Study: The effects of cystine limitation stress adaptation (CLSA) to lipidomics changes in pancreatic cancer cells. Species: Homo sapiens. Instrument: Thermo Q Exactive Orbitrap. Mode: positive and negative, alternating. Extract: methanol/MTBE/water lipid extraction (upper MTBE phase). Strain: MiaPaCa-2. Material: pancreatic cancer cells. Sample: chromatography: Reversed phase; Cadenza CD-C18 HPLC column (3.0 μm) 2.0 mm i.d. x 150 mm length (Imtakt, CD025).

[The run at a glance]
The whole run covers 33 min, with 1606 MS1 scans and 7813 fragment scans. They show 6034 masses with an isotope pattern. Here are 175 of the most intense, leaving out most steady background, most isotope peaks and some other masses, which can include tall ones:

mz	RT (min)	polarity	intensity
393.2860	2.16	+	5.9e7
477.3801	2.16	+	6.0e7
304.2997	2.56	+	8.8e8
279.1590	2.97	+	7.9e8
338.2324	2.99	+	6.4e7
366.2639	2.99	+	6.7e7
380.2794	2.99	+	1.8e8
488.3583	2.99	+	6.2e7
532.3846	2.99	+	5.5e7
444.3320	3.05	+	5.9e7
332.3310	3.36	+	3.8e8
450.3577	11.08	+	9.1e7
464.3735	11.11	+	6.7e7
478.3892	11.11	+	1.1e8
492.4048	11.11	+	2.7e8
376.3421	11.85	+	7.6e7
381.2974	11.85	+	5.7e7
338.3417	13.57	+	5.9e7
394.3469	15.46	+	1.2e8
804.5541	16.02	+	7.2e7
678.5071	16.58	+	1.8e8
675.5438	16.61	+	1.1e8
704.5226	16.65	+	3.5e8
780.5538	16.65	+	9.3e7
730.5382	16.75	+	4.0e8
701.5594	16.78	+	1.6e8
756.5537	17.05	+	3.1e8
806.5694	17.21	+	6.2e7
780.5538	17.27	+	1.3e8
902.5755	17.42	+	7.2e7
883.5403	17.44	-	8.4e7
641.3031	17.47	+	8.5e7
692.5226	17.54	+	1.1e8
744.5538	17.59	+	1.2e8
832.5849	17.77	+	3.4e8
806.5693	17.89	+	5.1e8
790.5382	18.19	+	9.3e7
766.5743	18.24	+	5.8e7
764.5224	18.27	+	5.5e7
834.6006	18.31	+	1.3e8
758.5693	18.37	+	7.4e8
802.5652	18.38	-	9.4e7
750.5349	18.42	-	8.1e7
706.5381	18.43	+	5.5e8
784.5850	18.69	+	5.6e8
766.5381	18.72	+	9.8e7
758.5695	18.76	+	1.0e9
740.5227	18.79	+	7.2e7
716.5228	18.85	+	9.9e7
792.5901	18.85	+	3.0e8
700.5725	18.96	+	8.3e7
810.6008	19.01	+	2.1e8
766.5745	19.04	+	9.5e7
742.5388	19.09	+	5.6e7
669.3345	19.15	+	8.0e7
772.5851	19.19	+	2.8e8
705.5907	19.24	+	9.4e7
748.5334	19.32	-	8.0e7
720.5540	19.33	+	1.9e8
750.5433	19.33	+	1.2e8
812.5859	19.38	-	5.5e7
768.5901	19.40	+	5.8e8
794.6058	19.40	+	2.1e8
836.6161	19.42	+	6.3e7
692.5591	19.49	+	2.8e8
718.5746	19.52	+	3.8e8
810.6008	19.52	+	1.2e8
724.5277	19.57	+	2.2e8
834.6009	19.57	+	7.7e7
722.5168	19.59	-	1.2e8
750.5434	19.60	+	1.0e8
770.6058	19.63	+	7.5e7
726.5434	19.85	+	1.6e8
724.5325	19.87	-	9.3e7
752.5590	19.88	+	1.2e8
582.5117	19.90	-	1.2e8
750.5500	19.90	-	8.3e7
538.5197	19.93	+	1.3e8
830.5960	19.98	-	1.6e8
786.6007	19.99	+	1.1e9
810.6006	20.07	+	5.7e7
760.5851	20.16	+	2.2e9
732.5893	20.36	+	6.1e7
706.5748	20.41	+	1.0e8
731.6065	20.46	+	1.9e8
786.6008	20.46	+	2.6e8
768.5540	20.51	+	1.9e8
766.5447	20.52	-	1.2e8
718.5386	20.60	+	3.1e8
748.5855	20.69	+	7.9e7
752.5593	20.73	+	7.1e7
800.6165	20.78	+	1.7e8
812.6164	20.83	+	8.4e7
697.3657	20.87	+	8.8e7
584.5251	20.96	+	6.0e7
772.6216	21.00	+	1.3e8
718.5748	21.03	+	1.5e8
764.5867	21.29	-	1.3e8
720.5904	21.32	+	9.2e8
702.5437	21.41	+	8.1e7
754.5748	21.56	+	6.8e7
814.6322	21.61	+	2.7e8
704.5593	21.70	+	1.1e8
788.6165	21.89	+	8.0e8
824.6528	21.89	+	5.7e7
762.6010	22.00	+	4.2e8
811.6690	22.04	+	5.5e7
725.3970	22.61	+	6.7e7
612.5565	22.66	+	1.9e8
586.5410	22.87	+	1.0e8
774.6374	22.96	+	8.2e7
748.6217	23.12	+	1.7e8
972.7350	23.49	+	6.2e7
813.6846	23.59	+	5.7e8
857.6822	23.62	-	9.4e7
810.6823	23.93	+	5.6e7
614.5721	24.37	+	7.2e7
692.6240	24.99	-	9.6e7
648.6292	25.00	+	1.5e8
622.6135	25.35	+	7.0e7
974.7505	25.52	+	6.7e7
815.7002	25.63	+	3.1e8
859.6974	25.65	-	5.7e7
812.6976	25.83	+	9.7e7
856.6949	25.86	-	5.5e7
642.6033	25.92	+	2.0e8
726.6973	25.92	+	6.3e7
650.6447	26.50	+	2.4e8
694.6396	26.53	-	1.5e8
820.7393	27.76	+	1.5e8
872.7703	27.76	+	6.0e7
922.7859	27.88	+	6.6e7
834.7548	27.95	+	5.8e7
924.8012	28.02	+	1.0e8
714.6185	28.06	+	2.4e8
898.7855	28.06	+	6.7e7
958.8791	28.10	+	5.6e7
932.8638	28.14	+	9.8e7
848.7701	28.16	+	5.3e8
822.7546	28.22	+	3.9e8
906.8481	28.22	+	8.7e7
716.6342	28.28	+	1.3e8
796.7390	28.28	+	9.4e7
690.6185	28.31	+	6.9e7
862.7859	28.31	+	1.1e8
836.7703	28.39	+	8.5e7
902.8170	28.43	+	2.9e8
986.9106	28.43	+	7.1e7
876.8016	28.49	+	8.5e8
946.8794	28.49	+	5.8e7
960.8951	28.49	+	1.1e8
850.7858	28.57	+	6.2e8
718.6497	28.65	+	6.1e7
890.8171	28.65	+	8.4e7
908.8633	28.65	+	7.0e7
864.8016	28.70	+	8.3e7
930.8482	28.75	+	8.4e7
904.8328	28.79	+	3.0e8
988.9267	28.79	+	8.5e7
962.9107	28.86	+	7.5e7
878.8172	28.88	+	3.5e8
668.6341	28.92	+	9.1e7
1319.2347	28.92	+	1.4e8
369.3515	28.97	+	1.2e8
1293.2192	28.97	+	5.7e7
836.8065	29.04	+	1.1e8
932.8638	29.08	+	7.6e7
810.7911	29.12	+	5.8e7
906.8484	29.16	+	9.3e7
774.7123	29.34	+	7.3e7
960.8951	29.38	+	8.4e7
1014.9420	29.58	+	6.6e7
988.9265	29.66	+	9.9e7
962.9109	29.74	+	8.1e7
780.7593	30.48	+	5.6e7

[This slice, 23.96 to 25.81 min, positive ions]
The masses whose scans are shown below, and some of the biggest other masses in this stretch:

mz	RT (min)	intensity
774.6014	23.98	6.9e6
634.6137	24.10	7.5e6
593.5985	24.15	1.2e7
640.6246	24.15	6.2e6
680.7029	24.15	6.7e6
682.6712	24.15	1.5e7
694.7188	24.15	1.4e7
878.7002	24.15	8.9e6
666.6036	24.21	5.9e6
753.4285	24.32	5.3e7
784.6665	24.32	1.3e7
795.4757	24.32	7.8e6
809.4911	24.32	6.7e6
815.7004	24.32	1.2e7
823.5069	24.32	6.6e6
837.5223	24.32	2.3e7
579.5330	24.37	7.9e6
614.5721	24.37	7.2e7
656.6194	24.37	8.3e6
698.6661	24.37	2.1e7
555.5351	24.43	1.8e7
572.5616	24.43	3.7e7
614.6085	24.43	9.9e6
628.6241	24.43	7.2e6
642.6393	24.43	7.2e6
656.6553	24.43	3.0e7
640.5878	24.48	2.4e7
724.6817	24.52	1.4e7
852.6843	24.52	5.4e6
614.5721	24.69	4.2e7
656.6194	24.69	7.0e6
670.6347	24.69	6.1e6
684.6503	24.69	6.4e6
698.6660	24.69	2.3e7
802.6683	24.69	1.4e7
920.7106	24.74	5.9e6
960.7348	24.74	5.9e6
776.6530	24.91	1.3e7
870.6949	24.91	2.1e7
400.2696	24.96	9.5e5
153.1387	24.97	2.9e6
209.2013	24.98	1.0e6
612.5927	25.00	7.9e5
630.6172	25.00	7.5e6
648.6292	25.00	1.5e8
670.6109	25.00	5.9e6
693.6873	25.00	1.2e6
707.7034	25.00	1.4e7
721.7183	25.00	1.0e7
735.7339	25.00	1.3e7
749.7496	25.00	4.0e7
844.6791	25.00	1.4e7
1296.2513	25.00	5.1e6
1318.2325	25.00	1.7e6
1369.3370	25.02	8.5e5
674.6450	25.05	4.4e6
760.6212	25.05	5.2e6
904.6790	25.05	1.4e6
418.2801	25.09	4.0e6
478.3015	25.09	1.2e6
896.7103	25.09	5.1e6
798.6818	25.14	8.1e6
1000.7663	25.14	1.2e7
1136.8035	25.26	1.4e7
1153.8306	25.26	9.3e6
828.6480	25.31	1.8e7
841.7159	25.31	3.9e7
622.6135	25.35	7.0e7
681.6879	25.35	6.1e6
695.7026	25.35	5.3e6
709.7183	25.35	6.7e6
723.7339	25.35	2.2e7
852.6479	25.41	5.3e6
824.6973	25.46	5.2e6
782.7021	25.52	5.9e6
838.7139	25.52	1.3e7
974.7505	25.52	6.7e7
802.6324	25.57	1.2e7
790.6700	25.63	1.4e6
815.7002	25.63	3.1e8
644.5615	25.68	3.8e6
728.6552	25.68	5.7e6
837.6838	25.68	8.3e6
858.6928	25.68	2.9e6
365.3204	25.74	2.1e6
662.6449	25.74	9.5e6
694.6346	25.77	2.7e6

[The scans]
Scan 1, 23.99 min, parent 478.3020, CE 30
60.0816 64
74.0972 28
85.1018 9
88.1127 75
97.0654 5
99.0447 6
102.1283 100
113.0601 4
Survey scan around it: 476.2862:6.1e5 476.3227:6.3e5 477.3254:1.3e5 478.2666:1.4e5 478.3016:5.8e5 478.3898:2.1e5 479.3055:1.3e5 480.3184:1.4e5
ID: Fragments with one fitting formula: 102.1283 C6H16N+, 99.0447 C5H7O2+, 97.0654 C6H9O+, 88.1127 C5H14N+, 85.1018 C6H13+, 74.0972 C4H12N+. Formula: undetermined. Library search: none.

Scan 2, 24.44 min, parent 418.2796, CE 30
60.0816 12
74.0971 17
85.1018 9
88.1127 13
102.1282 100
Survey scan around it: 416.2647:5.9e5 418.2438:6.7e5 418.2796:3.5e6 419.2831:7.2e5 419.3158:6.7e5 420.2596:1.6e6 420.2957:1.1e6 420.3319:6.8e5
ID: Tentative formulas, best first: C21H40NO7+ 0.88. If C21H40NO7+: assigned ions: 102.1282 C6H16N+, 88.1127 C5H14N+, 85.1018 C6H13+, 74.0971 C4H12N+, 60.0816 C3H10N+. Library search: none.

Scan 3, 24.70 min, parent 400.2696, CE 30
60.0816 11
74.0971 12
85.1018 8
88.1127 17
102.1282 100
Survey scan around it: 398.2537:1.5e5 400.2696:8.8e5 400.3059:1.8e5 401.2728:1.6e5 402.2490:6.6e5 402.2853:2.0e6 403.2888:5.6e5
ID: Tentative composition C21H38NO6+. (p = 0.63).
Fragment ions: 60.0816 C3H10N+; 74.0971 C4H12N+; 85.1018 C6H13+; 88.1127 C5H14N+; 102.1282 C6H16N+

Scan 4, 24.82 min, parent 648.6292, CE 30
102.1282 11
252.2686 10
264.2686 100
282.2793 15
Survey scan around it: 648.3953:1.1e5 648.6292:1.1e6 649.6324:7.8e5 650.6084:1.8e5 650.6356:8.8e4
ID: Cer 18:1;O2/24:1, C42H81NO3, [M+H]+; ceramide by its class-specific fragments.
Fragment ions: 102.1282 C6H16N+; 252.2686 C17H34N+; 264.2686 C18H34N+; 282.2793 C18H36NO+

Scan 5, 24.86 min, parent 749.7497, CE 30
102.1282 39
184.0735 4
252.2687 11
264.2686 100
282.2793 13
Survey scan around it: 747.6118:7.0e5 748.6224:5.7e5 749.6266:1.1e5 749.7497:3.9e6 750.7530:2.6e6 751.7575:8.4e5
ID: Tentative composition C48H97N2O3+. (p = 0.69).
Fragment ions: 102.1282 C6H16N+; 252.2687 C17H34N+; 264.2686 C18H34N+; 282.2793 C18H36NO+

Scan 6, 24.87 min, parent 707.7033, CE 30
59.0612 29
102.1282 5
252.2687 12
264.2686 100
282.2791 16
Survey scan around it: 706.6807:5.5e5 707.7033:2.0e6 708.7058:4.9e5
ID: Tentative formulas, best first: C45H91N2O3+ 0.36. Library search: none.

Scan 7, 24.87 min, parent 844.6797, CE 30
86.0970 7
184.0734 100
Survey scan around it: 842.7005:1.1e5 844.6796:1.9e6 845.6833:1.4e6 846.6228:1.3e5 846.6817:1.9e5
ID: Likely formula C48H94NO8P ([M+H]+, ion C48H95NO8P+). (p = 1.00).
Fragment ions: 86.0970 C5H12N+; 184.0734 C5H15NO4P+

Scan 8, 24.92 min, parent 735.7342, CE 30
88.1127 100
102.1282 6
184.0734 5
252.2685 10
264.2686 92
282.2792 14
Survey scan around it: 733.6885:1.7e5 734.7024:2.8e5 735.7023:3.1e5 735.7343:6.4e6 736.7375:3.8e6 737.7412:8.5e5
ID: Tentative formulas, best first: C47H95N2O3+ 0.60. Top candidate: [M+H]+ of C47H94N2O3. If C47H95N2O3+: assigned ions: 282.2792 C18H36NO+, 264.2686 C18H34N+, 252.2685 C17H34N+, 102.1282 C6H16N+, 88.1127 C5H14N+. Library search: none.

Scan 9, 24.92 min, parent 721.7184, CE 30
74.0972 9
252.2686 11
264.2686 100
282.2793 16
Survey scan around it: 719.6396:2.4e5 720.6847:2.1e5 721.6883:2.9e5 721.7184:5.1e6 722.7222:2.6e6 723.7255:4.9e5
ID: Tentatively the lipid Cer 46:2;O2 (C46H89NO3, [M+NH4]+). (p = 0.52).
Fragment ions: 74.0972 C4H12N+; 252.2686 C17H34N+; 264.2686 C18H34N+; 282.2793 C18H36NO+

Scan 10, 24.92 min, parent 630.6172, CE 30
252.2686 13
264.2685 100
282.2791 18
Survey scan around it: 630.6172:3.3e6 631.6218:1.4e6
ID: [M+H-H2O]+ of Cer 18:1;O2/24:1, C42H81NO3 (rule-based lipid annotation).
Fragment ions: 252.2686 C17H34N+; 264.2685 C18H34N+; 282.2791 C18H36NO+

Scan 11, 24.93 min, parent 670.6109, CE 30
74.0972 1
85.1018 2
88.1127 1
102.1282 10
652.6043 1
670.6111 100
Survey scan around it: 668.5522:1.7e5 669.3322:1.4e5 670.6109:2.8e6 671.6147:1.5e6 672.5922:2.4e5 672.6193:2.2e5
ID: Comes out with scan 4, and the two masses fit one molecule, C42H81NO3, as [M+H]+ there and [M+Na]+ here. [M+Na]+ of Cer 42:2;O2, C42H81NO3. This ion alone may not settle the call. (p = 0.91).
Fragment ions: 74.0972 C4H12N+; 85.1018 C6H13+; 88.1127 C5H14N+; 102.1282 C6H16N+; 670.6111 C42H81NNaO3+ (precursor)

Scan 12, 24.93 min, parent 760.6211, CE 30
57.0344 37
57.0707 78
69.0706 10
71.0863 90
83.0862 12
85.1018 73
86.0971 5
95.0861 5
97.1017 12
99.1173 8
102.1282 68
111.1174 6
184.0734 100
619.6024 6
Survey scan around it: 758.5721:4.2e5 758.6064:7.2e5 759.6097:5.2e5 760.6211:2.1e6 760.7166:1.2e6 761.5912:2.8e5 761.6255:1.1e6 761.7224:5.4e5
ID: Composition C43H87NO7P+; not identified further. (p = 0.98).
Fragment ions: 57.0344 C3H5O+; 57.0707 C4H9+; 69.0706 C5H9+; 71.0863 C5H11+; 83.0862 C6H11+; 85.1018 C6H13+; 86.0971 C5H12N+; 95.0861 C7H11+; 97.1017 C7H13+; 99.1173 C7H15+; 102.1282 C6H16N+; 111.1174 C8H15+; 184.0734 C5H15NO4P+; 619.6024 C41H79O3+

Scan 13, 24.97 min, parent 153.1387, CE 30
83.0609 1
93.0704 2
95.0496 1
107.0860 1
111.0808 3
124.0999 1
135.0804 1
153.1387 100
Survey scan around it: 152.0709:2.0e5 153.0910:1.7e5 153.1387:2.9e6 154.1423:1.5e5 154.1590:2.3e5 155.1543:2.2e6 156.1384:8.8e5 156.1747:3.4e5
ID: Tentative composition C9H17N2+. (p = 0.83).
Fragment ions: 83.0609 C4H7N2+ (C5H10 lost); 93.0704 C7H9+ (C2H8N2 lost); 107.0860 C8H11+ (CH6N2 lost); 153.1387 C9H17N2+ (precursor)

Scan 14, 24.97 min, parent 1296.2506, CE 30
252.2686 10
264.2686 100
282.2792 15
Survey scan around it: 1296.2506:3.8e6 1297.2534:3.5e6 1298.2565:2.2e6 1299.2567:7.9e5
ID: Elutes with scan 4, and the two masses fit one molecule, C42H81NO3, as [M+H]+ there and [2M+H]+ here. That would make the ion C84H163N2O6+.
Fragment ions: 252.2686 C17H34N+; 264.2686 C18H34N+; 282.2792 C18H36NO+

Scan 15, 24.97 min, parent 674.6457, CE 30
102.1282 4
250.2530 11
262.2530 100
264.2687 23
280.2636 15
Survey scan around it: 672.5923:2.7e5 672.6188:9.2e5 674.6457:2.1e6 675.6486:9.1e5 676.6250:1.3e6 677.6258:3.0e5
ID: Composition C44H84NO3+; not identified further. (p = 1.00).
Fragment ions: 102.1282 C6H16N+; 250.2530 C17H32N+; 262.2530 C18H32N+; 264.2687 C18H34N+; 280.2636 C18H34NO+

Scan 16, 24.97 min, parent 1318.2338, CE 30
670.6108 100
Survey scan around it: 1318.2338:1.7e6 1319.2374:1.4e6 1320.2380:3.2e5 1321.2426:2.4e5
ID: Comes out with scan 4, and together they fit one molecule, C42H81NO3, as [M+H]+ there and [2M+Na]+ here. That would make the ion C84H162N2NaO6+.

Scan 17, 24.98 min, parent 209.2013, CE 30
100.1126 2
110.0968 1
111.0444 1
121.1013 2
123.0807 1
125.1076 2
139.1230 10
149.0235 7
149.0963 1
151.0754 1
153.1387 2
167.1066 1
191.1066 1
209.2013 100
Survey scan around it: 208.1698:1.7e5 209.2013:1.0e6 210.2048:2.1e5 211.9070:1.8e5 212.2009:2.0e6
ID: Tentative composition C13H25N2+. (p = 0.87).
Fragment ions: 100.1126 C6H14N+; 110.0968 C7H12N+ (C6H13N lost); 121.1013 C9H13+ (C4H12N2 lost); 125.1076 C7H13N2+ (C6H12 lost); 139.1230 C8H15N2+ (C5H10 lost); 153.1387 C9H17N2+ (C4H8 lost); 209.2013 C13H25N2+ (precursor)

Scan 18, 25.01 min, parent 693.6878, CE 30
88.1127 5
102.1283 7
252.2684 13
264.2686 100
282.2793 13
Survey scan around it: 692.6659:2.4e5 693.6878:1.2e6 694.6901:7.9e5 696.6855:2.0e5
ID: Tentatively the lipid Cer 44:2;O2 (C44H85NO3, [M+NH4]+). (p = 0.54).
Fragment ions: 88.1127 C5H14N+; 102.1283 C6H16N+; 252.2684 C17H34N+; 264.2686 C18H34N+; 282.2793 C18H36NO+

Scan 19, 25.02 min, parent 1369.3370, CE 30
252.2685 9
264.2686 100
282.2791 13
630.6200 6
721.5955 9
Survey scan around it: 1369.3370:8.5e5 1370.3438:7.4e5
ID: Probably Cer 44:2;O2, C44H85NO3, as [2M+NH4]+. This ion alone may not settle the call. (p = 0.86).
Fragment ions: 252.2685 C17H34N+; 264.2686 C18H34N+; 282.2791 C18H36NO+

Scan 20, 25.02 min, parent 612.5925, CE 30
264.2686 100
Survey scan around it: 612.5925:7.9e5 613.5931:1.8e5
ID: Tentative composition C38H78NO4+. A better scan would help confirm this. (p = 0.76).
Fragment ions: 264.2686 C18H34N+

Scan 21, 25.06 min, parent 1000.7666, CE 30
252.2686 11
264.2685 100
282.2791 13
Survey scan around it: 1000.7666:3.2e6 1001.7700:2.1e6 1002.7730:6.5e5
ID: Likely formula C56H105NO13 ([M+H]+, ion C56H106NO13+). (p = 1.00).
Fragment ions: 252.2686 C17H34N+; 264.2685 C18H34N+; 282.2791 C18H36NO+

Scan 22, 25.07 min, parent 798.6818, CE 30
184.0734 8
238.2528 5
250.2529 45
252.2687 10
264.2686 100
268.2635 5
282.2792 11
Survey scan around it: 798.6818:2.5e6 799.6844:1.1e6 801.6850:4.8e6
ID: Fragments are those of a hexosylceramide. Mass fits HexCer 41:1;O2, C47H91NO8, as [M+H]+.
Fragment ions: 238.2528 C16H32N+; 250.2529 C17H32N+; 252.2687 C17H34N+; 264.2686 C18H34N+; 268.2635 C17H34NO+; 282.2792 C18H36NO+

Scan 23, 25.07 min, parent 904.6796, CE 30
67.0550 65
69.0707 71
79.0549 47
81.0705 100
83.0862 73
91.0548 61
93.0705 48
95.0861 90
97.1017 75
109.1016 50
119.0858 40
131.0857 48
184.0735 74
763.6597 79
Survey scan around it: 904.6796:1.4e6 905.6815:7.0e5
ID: Precursor ion composition C53H95NO8P+; no structure assigned.
Fragment ions: 67.0550 C5H7+; 69.0707 C5H9+; 79.0549 C6H7+; 81.0705 C6H9+; 83.0862 C6H11+; 91.0548 C7H7+; 93.0705 C7H9+; 95.0861 C7H11+; 97.1017 C7H13+; 109.1016 C8H13+; 119.0858 C9H11+; 131.0857 C10H11+; 184.0735 C5H15NO4P+; 763.6597 C51H87O4+

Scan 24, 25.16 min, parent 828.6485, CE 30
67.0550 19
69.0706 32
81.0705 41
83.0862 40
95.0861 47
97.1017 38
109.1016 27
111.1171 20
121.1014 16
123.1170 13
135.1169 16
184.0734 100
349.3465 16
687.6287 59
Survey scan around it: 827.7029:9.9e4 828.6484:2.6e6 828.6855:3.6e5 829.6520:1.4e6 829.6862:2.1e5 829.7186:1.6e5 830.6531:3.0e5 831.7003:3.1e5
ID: Composition C47H91NO8P+; not identified further. (p = 0.99).
Fragment ions: 67.0550 C5H7+; 69.0706 C5H9+; 81.0705 C6H9+; 83.0862 C6H11+; 95.0861 C7H11+; 97.1017 C7H13+; 109.1016 C8H13+; 111.1171 C8H15+; 121.1014 C9H13+; 123.1170 C9H15+; 135.1169 C10H15+; 184.0734 C5H15NO4P+; 349.3465 C24H45O+; 687.6287 C45H83O4+

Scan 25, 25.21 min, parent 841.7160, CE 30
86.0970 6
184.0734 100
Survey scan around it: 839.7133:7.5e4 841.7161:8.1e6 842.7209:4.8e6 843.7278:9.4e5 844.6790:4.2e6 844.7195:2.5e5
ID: Fragments are those of a sphingomyelin. Mass fits SM 44:2;O2, C49H97N2O6P, as [M+H]+.
Fragment ions: 86.0970 C5H12N+; 184.0734 C5H15NO4P+

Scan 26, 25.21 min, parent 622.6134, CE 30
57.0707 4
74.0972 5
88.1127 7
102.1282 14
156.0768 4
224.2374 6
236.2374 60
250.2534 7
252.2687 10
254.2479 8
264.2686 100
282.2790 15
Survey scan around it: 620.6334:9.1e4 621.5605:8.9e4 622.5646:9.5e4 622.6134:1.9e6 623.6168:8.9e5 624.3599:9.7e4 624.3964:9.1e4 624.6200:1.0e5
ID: Fragments are those of a ceramide. Mass fits Cer 40:1;O2, C40H79NO3, as [M+H]+.
Fragment ions: 57.0707 C4H9+; 74.0972 C4H12N+; 88.1127 C5H14N+; 102.1282 C6H16N+; 224.2374 C15H30N+; 236.2374 C16H30N+; 250.2534 C17H32N+; 252.2687 C17H34N+; 254.2479 C16H32NO+; 264.2686 C18H34N+; 282.2790 C18H36NO+

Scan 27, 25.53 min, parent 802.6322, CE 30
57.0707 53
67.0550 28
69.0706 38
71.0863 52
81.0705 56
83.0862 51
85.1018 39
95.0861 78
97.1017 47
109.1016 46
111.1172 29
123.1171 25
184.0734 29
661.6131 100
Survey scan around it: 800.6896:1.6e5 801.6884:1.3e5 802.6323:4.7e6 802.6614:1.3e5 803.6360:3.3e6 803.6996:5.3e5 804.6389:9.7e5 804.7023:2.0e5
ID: Composition C45H89NO8P+; not identified further. (p = 0.99).
Fragment ions: 57.0707 C4H9+; 67.0550 C5H7+; 69.0706 C5H9+; 71.0863 C5H11+; 81.0705 C6H9+; 83.0862 C6H11+; 85.1018 C6H13+; 95.0861 C7H11+; 97.1017 C7H13+; 109.1016 C8H13+; 111.1172 C8H15+; 123.1171 C9H15+; 184.0734 C5H15NO4P+; 661.6131 C43H81O4+

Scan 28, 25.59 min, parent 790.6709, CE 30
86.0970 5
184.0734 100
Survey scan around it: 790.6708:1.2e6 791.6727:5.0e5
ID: Probably PC O-37:0, C45H92NO7P, as [M+H]+. (p = 0.88).
Fragment ions: 86.0970 C5H12N+; 184.0734 C5H15NO4P+

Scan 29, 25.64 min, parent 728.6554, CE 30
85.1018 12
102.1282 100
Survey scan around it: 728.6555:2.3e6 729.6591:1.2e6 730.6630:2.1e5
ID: Fragments with one fitting formula: 102.1282 C6H16N+, 85.1018 C6H13+. Tentative formulas, best first: C47H86NO4+ 0.88. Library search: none.

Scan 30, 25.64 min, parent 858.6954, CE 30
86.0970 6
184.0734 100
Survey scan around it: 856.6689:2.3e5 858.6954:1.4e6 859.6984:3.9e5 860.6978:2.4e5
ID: Likely formula C49H96NO8P ([M+H]+, ion C49H97NO8P+). (p = 0.91).
Fragment ions: 86.0970 C5H12N+; 184.0734 C5H15NO4P+

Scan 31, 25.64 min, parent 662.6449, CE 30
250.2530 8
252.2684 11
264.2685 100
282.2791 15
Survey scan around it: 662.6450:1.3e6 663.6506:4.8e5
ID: Fragments are those of a ceramide. Mass fits Cer 18:1;O2/25:1, C43H83NO3, as [M+H]+.
Fragment ions: 250.2530 C17H32N+; 252.2684 C17H34N+; 264.2685 C18H34N+; 282.2791 C18H36NO+

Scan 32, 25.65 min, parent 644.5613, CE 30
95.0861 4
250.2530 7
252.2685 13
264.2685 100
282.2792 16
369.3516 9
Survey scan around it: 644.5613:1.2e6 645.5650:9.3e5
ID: Tentative composition C41H74NO4+. (p = 0.60).
Fragment ions: 95.0861 C7H11+; 250.2530 C17H32N+; 252.2685 C17H34N+; 264.2685 C18H34N+; 282.2792 C18H36NO+; 369.3516 C27H45+

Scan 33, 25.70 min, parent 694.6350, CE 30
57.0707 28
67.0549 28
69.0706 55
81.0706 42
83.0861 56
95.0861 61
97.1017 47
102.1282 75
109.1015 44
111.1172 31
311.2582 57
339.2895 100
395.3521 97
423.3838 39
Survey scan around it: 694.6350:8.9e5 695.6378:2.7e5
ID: Composition C43H84NO5+; not identified further. (p = 1.00).
Fragment ions: 57.0707 C4H9+; 67.0549 C5H7+; 69.0706 C5H9+; 81.0706 C6H9+; 83.0861 C6H11+; 95.0861 C7H11+; 97.1017 C7H13+; 109.1015 C8H13+; 111.1172 C8H15+; 311.2582 C19H35O3+; 339.2895 C21H39O3+; 395.3521 C25H47O3+; 423.3838 C27H51O3+

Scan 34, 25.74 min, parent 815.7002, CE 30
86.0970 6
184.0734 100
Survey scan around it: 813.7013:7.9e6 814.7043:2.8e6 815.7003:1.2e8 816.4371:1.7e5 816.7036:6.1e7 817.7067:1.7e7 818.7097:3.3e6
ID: Fragments are those of a sphingomyelin. Mass fits SM 42:1;O2, C47H95N2O6P, as [M+H]+. Only the total of carbons and double bonds is known.
Fragment ions: 86.0970 C5H12N+; 184.0734 C5H15NO4P+

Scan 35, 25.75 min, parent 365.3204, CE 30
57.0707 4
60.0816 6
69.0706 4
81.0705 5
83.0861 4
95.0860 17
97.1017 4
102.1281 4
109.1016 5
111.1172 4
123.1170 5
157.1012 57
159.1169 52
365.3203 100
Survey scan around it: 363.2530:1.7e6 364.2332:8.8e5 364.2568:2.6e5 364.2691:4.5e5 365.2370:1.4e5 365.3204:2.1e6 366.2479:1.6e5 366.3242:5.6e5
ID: Tentative composition C27H41+. (p = 0.78).
Fragment ions: 57.0707 C4H9+; 69.0706 C5H9+; 81.0705 C6H9+; 83.0861 C6H11+; 95.0860 C7H11+; 97.1017 C7H13+; 109.1016 C8H13+; 111.1172 C8H15+; 123.1170 C9H15+; 157.1012 C12H13+; 159.1169 C12H15+; 365.3203 C27H41+ (precursor)

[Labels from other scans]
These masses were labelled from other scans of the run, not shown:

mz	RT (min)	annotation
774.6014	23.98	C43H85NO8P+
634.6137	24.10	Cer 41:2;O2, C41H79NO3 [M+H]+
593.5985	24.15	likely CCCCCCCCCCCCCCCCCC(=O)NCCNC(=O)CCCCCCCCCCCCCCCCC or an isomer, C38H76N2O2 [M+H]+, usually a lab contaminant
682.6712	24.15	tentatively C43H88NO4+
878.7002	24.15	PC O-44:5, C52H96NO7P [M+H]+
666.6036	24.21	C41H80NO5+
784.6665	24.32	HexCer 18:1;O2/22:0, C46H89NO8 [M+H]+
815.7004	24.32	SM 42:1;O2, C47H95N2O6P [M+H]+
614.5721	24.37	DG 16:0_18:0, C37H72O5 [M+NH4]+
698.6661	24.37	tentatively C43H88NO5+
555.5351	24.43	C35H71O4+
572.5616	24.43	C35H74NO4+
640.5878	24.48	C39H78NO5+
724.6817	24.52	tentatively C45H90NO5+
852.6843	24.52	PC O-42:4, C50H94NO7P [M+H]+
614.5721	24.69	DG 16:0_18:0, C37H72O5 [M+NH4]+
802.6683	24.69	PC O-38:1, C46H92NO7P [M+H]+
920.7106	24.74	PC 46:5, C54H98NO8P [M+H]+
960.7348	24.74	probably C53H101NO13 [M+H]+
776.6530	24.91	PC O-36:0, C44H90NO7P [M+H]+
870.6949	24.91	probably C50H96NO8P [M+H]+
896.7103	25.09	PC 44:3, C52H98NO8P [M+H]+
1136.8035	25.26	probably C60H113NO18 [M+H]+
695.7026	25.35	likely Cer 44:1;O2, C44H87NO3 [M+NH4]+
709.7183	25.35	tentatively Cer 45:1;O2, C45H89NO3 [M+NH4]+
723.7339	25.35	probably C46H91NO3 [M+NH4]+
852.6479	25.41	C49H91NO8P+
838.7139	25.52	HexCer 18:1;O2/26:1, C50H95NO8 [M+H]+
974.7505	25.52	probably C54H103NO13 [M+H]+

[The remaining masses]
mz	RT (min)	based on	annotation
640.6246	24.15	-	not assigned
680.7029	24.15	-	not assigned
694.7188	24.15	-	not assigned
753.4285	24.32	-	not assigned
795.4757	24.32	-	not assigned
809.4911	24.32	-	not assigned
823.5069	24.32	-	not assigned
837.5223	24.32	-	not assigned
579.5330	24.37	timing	probably [M+H-H2O]+ of the molecule that gives 614.5721 (DG 16:0_18:0)
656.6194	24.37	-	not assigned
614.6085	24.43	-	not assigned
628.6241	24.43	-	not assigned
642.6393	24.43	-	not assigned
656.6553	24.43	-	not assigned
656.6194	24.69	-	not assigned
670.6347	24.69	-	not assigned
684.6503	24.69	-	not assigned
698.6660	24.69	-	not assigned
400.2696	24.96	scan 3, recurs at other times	tentatively C21H38NO6+ (perhaps background, or a peak's tail)
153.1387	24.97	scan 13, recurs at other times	tentatively C9H17N2+ (perhaps background, or a peak's tail)
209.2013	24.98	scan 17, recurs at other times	tentatively C13H25N2+ (perhaps background, or a peak's tail)
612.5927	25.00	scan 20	tentatively C38H78NO4+
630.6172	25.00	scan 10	Cer 18:1;O2/24:1, C42H81NO3 [M+H-H2O]+
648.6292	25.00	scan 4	Cer 18:1;O2/24:1, C42H81NO3 [M+H]+
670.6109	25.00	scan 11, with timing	probably [M+Na]+ of the molecule that gives 648.6292 (Cer 18:1;O2/24:1)
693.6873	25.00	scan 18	tentatively Cer 44:2;O2, C44H85NO3 [M+NH4]+
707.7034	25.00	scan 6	not assigned
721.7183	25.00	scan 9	tentatively Cer 46:2;O2, C46H89NO3 [M+NH4]+
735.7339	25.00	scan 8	not assigned
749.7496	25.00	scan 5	tentatively C48H97N2O3+
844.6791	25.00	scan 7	probably C48H94NO8P [M+H]+
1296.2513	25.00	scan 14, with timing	probably [2M+H]+ of the molecule that gives 648.6292 (Cer 18:1;O2/24:1)
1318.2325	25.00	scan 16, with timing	probably [2M+Na]+ of the molecule that gives 648.6292 (Cer 18:1;O2/24:1)
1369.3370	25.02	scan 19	likely Cer 44:2;O2, C44H85NO3 [2M+NH4]+
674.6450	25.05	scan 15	C44H84NO3+
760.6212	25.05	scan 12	C43H87NO7P+
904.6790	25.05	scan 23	C53H95NO8P+
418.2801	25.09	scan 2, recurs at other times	not assigned (perhaps background, or a peak's tail)
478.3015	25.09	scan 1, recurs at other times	not assigned (perhaps background, or a peak's tail)
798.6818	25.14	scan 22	HexCer 41:1;O2, C47H91NO8 [M+H]+
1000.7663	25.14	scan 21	probably C56H105NO13 [M+H]+
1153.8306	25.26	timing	probably [M+NH4]+ of the molecule that gives 1136.8035 (C60H113NO18)
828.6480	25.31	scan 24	C47H91NO8P+
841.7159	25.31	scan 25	SM 44:2;O2, C49H97N2O6P [M+H]+
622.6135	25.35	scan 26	Cer 40:1;O2, C40H79NO3 [M+H]+
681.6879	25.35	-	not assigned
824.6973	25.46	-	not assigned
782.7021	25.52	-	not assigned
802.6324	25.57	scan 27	C45H89NO8P+
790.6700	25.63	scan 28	likely PC O-37:0, C45H92NO7P [M+H]+
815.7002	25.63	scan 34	SM 42:1;O2, C47H95N2O6P [M+H]+
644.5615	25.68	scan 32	tentatively C41H74NO4+
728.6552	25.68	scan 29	not assigned
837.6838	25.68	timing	probably [M+Na]+ of the molecule that gives 815.7002 (SM 42:1;O2)
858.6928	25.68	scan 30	probably C49H96NO8P [M+H]+
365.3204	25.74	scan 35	tentatively C27H41+
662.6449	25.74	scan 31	Cer 18:1;O2/25:1, C43H83NO3 [M+H]+
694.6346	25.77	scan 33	C43H84NO5+

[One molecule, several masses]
- At 24.37 min, 2 masses probably come from one molecule, DG 16:0_18:0 (C37H72O5): 614.5721 [M+NH4]+ and 579.5330 [M+H-H2O]+.
- At 25.00 min, 4 masses probably come from one molecule, Cer 18:1;O2/24:1 (C42H81NO3): 648.6292 [M+H]+, 670.6109 [M+Na]+, 1296.2513 [2M+H]+ and 1318.2325 [2M+Na]+.
- At 25.26 min, 2 masses probably come from one molecule, C60H113NO18: 1136.8035 [M+H]+ and 1153.8306 [M+NH4]+.
- At 25.63 min, 2 masses probably come from one molecule, SM 42:1;O2 (C47H95N2O6P): 815.7002 [M+H]+ and 837.6838 [M+Na]+.